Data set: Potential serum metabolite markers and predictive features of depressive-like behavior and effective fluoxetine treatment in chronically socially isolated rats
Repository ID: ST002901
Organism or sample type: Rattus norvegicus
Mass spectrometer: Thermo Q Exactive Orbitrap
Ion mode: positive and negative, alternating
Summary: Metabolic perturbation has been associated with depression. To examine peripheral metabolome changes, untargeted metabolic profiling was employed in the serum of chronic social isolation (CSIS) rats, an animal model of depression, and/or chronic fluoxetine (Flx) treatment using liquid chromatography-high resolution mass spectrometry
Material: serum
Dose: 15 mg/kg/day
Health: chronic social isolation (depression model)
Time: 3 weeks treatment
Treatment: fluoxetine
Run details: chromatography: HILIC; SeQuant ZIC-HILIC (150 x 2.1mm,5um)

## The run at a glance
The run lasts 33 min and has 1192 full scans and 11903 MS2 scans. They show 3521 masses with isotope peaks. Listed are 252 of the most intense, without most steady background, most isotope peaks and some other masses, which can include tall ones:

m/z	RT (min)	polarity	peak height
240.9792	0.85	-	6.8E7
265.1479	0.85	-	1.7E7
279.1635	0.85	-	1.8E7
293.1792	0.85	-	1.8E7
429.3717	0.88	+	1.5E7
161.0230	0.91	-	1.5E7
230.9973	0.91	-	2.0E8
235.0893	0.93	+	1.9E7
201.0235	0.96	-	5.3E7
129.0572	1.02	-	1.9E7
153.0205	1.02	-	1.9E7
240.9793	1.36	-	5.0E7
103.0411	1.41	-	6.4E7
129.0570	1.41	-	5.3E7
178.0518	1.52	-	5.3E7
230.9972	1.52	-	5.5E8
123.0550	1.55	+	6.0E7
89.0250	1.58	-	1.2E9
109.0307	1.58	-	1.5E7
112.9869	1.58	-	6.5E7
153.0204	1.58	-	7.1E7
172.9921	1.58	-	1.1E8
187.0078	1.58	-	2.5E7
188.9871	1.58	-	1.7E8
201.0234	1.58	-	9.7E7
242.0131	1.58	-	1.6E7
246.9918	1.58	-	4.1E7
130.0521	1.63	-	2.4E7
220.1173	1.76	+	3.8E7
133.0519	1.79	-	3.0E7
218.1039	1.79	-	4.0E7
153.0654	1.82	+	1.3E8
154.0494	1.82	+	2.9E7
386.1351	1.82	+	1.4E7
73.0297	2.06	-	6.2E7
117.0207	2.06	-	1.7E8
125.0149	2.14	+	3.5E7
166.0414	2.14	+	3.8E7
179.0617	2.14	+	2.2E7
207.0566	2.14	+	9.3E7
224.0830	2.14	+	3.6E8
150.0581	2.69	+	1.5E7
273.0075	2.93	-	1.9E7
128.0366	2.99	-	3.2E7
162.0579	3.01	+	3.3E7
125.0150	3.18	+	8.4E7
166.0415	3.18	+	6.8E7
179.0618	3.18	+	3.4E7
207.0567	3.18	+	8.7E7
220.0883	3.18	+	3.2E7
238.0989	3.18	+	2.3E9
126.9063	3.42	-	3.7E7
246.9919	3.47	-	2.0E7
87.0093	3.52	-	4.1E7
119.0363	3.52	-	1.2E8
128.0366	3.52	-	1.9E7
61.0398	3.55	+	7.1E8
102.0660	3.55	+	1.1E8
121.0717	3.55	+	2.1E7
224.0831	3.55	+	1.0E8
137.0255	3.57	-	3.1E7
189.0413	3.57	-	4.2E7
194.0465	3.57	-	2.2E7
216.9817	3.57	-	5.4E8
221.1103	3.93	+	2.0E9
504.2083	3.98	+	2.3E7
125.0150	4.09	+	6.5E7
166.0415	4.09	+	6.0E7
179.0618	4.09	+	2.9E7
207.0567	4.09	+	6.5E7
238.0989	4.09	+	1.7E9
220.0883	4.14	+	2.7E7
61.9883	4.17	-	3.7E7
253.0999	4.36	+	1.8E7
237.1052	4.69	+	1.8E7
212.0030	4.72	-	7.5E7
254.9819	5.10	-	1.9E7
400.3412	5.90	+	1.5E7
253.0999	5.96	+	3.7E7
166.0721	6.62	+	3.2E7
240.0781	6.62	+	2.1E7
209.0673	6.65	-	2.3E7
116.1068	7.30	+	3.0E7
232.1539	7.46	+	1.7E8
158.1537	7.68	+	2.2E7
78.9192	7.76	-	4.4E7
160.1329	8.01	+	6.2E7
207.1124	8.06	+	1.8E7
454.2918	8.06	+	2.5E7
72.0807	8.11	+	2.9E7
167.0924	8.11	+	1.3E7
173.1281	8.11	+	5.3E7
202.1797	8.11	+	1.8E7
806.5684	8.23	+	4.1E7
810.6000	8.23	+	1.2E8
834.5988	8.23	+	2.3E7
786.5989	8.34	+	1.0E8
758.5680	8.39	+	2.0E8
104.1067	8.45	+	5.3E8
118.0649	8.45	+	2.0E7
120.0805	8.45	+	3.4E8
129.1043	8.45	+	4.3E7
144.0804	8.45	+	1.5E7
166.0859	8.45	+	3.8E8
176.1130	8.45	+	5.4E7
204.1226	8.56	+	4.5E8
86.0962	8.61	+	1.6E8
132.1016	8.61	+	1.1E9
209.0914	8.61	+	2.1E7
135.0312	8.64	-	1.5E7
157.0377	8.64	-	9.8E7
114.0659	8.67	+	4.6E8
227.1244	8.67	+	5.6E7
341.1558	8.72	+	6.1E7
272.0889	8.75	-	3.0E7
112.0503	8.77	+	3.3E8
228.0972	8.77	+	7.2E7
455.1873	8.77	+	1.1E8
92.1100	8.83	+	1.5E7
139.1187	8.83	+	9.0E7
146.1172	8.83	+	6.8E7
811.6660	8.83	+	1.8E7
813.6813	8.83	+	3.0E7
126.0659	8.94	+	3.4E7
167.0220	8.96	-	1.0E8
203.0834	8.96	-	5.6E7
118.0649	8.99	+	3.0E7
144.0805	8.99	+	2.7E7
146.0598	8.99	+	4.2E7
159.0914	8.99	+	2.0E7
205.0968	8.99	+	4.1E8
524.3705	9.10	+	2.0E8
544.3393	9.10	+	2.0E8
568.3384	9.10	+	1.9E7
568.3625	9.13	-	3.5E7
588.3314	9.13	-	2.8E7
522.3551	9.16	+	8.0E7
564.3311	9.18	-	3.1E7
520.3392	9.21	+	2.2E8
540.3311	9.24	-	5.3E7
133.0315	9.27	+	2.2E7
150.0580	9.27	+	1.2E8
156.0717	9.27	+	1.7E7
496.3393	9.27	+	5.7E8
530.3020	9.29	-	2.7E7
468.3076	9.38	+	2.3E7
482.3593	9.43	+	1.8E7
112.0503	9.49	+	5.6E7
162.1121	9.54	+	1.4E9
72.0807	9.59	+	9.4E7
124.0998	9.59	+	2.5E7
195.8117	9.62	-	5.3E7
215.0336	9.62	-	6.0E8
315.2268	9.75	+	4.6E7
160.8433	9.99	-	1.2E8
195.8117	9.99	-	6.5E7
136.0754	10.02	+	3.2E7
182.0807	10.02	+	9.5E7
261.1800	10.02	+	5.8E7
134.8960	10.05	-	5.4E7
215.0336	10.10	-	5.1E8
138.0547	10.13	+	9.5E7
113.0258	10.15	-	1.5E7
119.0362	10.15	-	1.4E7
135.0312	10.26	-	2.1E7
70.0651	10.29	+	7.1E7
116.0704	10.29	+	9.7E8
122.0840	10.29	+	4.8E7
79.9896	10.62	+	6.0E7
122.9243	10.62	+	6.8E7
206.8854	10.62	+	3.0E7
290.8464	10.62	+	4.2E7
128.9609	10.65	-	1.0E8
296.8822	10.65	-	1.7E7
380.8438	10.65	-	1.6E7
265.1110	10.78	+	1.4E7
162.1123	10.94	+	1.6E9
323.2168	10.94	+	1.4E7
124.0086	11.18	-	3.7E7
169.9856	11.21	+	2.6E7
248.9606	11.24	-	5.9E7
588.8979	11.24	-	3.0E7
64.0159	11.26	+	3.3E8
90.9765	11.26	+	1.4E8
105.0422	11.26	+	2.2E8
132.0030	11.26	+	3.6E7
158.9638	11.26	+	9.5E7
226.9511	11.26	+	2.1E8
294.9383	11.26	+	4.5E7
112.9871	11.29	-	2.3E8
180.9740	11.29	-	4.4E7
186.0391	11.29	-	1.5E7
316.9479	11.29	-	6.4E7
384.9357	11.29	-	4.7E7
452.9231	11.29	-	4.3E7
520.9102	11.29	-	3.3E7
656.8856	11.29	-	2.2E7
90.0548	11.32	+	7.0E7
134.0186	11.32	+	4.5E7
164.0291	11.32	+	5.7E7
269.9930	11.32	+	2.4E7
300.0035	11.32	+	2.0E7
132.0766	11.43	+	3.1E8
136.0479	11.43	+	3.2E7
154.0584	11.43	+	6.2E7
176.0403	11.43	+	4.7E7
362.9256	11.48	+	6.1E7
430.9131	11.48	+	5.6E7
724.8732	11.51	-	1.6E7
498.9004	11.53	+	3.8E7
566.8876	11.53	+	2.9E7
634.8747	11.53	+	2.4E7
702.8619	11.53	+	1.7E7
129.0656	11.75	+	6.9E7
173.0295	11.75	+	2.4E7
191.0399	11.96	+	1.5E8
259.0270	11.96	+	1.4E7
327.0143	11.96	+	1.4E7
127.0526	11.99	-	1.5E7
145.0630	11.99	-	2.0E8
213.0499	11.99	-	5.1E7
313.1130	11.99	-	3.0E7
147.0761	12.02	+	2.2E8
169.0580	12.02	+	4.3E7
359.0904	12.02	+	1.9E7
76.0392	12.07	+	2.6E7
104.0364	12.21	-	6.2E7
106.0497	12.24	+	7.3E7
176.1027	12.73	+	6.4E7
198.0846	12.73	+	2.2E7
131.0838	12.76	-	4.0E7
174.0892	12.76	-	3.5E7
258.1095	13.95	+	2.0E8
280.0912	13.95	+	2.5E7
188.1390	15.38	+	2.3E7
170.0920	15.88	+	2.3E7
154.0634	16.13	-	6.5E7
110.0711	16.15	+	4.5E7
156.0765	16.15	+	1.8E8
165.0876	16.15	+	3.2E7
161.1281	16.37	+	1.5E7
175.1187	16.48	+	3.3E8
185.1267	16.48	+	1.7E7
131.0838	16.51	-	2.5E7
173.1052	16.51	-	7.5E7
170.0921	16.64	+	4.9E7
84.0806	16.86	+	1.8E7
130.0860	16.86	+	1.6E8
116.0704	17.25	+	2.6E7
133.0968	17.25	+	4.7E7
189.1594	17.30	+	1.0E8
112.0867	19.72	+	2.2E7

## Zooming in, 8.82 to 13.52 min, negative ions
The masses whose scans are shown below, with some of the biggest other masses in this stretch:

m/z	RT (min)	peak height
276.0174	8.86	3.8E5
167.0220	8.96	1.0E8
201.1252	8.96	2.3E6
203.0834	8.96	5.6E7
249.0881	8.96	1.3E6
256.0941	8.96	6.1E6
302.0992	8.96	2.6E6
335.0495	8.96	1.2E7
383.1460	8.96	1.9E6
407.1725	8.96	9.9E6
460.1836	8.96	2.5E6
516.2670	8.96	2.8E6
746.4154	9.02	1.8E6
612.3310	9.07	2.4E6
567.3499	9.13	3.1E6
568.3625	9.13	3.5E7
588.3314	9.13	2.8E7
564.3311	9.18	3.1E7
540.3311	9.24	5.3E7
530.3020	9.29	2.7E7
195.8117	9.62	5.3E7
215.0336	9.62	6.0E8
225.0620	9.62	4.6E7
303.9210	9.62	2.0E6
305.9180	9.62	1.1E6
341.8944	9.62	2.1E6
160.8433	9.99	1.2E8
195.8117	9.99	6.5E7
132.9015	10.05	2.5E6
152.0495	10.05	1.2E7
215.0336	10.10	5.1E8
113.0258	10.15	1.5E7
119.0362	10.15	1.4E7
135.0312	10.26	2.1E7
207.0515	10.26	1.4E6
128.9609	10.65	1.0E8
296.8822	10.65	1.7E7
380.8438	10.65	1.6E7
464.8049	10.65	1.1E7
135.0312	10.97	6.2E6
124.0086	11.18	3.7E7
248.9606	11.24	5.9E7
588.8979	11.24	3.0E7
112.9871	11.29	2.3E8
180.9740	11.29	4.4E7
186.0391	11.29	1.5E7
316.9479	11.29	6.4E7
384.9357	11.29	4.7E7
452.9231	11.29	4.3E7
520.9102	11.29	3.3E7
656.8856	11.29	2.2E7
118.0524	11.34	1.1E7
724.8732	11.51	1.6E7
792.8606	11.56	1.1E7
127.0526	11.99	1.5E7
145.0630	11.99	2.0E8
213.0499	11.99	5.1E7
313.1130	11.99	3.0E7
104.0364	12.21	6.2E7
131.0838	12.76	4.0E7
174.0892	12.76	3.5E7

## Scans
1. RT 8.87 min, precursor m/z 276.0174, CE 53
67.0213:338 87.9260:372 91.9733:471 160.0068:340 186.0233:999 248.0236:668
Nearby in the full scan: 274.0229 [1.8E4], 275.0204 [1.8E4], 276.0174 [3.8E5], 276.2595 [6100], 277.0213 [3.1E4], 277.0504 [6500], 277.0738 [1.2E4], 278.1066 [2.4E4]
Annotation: Likely iron adduct ion: FeC8H14NO6-.

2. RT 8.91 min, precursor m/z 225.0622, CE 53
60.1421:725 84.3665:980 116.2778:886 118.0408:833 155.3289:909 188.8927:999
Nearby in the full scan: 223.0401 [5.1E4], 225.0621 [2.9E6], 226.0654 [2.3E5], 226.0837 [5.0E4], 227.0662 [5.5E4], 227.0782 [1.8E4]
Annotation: Ion formula probably C8H9N4O4-. This ion alone may not settle the call. Much of the strong signal is not assigned to this ion.

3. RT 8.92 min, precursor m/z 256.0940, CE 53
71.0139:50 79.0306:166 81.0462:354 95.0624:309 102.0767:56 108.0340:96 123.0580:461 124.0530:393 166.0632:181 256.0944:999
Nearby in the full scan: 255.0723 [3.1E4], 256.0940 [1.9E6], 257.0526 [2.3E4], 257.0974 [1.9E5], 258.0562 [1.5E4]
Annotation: Tentatively 5-Methylcytidine, Cc1cn(C2OC(CO)C(O)C2O)c(=O)nc1N (C10H15N3O5, [M-H]-). Class: Pyrimidine nucleosides.
Peak formulas, by exact mass:
  71.0139: C3H3O2-
  79.0306: C4H3N2-
  81.0462: C4H5N2-
  95.0624: C5H7N2-
  108.0340: C5H4N2O-•
  166.0632: C7H8N3O2-
  256.0944: C10H14N3O5- precursor
Structure candidates for C10H15N3O5 [M-H]-, most likely first:
  5-Methylcytidine, Cc1cn(C2OC(CO)C(O)C2O)c(=O)nc1N (67%)
  Cc1cn(C2OCC(O)C(O)C2O)c(=O)nc1N (5%)
  other (28%)

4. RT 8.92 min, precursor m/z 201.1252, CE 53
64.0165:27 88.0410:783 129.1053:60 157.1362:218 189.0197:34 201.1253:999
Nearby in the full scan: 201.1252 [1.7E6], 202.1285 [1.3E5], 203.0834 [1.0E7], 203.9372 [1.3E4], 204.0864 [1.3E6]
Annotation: C9H17N2O3-; most likely C9H18N2O3 as [M-H]-. No structure assigned.
Peak formulas, by exact mass:
  88.0410: C3H6NO2-
  201.1253: C9H17N2O3- precursor
Structure candidates for C9H18N2O3 [M-H]-, most likely first:
  Leu-ala, CC(C)CC(N)C(=O)NC(C)C(=O)O (11%)
  other (89%)

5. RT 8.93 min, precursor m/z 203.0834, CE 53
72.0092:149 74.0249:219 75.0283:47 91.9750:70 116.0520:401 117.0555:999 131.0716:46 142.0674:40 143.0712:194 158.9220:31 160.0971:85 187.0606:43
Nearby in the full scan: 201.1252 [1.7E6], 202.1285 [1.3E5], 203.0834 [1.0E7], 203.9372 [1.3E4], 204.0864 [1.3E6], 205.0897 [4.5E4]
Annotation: No confident formula. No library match.

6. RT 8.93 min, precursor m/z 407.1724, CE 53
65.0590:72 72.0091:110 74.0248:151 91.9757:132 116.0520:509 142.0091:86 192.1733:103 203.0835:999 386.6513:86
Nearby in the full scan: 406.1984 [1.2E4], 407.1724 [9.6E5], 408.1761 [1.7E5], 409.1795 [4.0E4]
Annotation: Ion formula probably C22H23N4O4-. This ion alone may not settle the call.
Peak formulas, by exact mass:
  72.0091: C2H2NO2-
  74.0248: C2H4NO2-
  203.0835: C11H11N2O2-

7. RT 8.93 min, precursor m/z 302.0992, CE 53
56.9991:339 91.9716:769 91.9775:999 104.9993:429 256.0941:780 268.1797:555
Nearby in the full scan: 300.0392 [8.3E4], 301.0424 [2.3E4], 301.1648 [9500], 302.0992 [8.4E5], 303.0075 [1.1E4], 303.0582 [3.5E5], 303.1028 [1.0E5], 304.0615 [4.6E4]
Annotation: Appears at about the same time as scan 3, and the two masses fit one molecule, C10H15N3O5, as [M-H]- there and [M+HCOO]- here. That would make the ion C11H16N3O7-.

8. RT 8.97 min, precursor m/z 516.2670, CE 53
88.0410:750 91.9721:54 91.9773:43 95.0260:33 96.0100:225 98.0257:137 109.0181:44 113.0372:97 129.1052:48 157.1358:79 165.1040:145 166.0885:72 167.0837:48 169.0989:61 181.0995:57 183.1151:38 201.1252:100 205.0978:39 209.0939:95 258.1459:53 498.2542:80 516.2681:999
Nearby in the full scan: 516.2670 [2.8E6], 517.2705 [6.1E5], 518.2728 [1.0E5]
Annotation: C22H38N5O9-; most likely C22H39N5O9 as [M-H]-. No structure assigned.
Peak formulas, by exact mass:
  88.0410: C3H6NO2-
  95.0260: C4H3N2O-
  96.0100: C4H2NO2-
  98.0257: C4H4NO2-
  157.1358: C8H17N2O-
  165.1040: C9H13N2O-
  166.0885: C9H12NO2-
  167.0837: C8H11N2O2-
  169.0989: C8H13N2O2-
  181.0995: C9H13N2O2-
  183.1151: C9H15N2O2-
  201.1252: C9H17N2O3-
  209.0939: C10H13N2O3-
  258.1459: C11H20N3O4-
  516.2681: C22H38N5O9- precursor

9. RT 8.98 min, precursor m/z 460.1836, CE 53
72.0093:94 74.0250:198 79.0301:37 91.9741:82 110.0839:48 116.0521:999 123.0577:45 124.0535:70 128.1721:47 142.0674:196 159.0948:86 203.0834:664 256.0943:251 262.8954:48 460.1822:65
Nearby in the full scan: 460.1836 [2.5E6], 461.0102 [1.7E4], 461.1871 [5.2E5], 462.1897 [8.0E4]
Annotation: No confident formula. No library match.

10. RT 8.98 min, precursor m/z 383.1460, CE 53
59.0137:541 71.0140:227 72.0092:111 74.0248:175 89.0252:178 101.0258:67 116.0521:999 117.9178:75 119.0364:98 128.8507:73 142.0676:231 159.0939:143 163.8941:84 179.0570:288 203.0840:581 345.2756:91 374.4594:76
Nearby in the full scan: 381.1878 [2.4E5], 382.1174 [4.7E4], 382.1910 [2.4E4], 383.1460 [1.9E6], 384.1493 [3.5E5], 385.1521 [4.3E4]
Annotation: Losses from the precursor: C6H12O6 to 203.0840. No confident formula. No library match.

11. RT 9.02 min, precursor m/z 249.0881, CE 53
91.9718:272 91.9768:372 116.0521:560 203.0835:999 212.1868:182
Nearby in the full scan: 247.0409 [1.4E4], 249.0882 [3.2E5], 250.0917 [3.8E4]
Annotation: Ion formula C12H13N2O4-; adduct and structure open. This ion alone may not settle the call. Much of the strong signal is not assigned to this ion.

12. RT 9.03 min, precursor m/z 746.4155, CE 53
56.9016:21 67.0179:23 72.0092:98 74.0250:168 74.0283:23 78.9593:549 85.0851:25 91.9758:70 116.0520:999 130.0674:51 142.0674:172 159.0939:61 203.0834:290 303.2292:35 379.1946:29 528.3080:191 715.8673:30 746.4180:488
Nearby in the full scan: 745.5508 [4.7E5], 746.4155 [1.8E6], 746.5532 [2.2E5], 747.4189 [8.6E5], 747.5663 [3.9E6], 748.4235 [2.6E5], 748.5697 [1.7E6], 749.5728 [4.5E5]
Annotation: No confident formula. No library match.

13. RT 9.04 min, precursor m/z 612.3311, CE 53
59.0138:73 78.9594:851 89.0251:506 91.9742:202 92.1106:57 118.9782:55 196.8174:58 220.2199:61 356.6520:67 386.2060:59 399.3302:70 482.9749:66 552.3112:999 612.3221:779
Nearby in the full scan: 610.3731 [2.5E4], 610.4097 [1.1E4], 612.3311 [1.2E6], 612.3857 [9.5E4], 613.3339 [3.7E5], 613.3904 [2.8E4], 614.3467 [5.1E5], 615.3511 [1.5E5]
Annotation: No confident formula. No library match.

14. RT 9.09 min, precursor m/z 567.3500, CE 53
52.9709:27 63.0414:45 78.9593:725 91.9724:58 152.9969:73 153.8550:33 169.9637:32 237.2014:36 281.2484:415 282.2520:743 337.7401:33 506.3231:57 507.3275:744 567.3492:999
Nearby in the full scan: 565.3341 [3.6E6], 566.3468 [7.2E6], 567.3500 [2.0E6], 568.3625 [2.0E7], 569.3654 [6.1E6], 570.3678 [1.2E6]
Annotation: Ion formula probably C27H53NO9P-. The selected precursor is its M+1 isotope peak.

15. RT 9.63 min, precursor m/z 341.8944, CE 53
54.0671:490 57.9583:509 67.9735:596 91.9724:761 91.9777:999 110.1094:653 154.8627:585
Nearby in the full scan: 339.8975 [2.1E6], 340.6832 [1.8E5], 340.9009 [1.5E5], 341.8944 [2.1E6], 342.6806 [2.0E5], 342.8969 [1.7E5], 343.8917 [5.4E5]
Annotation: Likely inorganic or metal-containing ion.

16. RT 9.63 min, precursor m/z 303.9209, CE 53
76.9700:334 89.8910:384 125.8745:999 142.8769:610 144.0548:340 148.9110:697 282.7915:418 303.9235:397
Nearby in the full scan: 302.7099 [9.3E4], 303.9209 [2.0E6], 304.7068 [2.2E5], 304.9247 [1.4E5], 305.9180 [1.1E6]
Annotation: Likely inorganic or metal-containing ion.

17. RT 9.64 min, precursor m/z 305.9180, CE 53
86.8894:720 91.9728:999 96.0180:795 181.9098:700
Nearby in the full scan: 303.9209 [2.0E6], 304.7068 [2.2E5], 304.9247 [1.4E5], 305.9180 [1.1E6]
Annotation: Likely inorganic or metal-containing ion.

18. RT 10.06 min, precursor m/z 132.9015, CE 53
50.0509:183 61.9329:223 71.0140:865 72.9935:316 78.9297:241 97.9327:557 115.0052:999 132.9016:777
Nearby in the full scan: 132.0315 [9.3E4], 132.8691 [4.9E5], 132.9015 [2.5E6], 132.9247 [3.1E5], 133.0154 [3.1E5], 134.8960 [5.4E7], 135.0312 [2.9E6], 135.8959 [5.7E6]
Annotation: No confident formula. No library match.

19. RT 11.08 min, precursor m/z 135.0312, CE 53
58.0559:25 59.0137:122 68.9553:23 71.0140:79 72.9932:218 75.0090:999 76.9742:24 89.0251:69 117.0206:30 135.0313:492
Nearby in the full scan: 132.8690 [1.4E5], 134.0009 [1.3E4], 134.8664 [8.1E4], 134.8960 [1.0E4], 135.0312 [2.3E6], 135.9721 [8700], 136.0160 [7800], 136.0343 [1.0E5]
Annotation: Ion formula probably C5H3N4O-. A better scan would help confirm this. Much of the strong signal is not assigned to this ion.

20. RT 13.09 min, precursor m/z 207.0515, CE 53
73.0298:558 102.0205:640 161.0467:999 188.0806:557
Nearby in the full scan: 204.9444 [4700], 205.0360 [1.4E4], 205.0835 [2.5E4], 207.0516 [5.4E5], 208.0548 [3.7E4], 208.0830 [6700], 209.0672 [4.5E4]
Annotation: Ion formula probably C7H11O7-. A better scan would help confirm this.
Peak formulas, by exact mass:
  73.0298: C3H5O2-
  161.0467: C6H9O5-

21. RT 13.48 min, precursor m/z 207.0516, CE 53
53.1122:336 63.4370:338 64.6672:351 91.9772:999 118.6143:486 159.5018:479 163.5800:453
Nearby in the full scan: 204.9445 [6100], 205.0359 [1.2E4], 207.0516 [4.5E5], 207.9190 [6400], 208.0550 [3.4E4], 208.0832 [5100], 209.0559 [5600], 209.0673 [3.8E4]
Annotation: Ion formula probably C7H11O7-. A better scan would help confirm this. Much of the strong signal is not assigned to this ion.

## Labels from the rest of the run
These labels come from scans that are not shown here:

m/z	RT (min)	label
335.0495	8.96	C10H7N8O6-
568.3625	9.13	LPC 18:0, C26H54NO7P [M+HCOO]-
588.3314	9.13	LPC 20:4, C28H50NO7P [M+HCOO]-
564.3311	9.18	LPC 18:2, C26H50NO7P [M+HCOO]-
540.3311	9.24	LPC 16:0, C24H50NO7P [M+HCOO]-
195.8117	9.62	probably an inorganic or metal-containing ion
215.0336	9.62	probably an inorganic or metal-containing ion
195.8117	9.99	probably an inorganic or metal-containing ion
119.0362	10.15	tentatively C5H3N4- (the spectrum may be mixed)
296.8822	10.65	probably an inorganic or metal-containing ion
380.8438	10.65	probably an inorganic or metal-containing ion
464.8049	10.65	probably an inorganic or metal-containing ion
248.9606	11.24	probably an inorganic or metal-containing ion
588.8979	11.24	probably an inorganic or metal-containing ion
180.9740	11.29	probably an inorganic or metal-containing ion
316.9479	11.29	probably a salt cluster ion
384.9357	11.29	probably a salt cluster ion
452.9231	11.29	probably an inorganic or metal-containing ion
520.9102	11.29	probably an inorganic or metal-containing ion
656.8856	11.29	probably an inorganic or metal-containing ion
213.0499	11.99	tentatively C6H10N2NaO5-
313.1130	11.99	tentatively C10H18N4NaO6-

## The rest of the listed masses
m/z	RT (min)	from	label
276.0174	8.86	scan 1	probably an iron adduct ion
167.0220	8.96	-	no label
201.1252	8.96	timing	probably an in-source fragment of the molecule that gives 516.2670 (C22H39N5O9)
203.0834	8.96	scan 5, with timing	probably [M-H]- of the molecule that gives 249.0881 (C11H12N2O2)
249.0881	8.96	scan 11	probably C12H13N2O4- (the spectrum may be mixed), which with 203.0834 and 407.1725 fits [M+HCOO]- of C11H12N2O2
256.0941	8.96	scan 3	tentatively 5-Methylcytidine, C10H15N3O5 [M-H]-
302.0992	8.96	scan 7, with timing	probably [M+HCOO]- of the molecule that gives 256.0941 (tentatively 5-Methylcytidine)
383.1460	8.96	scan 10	no label
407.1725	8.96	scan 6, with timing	probably [2M-H]- of the molecule that gives 249.0881 (C11H12N2O2)
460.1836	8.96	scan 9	no label
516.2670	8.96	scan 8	probably C22H39N5O9 [M-H]-
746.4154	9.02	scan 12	no label
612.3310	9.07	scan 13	no label
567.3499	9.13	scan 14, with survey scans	probably an isotope peak of 566.3469
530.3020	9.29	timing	probably [M+Cl]- of the molecule that gives 540.3311 (LPC 16:0)
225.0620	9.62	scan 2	tentatively C8H9N4O4- (the spectrum may be mixed)
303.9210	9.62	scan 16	probably an inorganic or metal-containing ion
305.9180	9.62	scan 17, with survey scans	probably an isotope peak of 303.9210
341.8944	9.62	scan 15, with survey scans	probably an isotope peak of 339.8976
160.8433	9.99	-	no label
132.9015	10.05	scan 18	no label
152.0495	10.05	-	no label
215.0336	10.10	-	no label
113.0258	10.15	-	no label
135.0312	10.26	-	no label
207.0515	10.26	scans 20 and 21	tentatively C7H11O7-
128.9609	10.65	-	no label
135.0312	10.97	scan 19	tentatively C5H3N4O- (the spectrum may be mixed)
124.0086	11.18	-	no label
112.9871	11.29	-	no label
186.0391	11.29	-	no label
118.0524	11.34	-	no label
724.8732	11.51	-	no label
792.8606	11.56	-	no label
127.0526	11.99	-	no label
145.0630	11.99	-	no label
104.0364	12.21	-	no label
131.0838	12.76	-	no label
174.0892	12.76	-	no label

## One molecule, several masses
- At 8.96 min, 2 masses probably come from one molecule, tentatively 5-Methylcytidine (C10H15N3O5): 256.0941 [M-H]- and 302.0992 [M+HCOO]-.
- At 8.96 min, 2 masses probably come from one molecule, C22H39N5O9: 516.2670 [M-H]- and 201.1252 fragment.
- At 8.96 min, 3 masses probably come from one molecule, C11H12N2O2: 249.0881 [M+HCOO]-, 203.0834 [M-H]- and 407.1725 [2M-H]-.
- At 9.24 min, 2 masses probably come from one molecule, LPC 16:0 (C24H50NO7P): 540.3311 [M+HCOO]- and 530.3020 [M+Cl]-.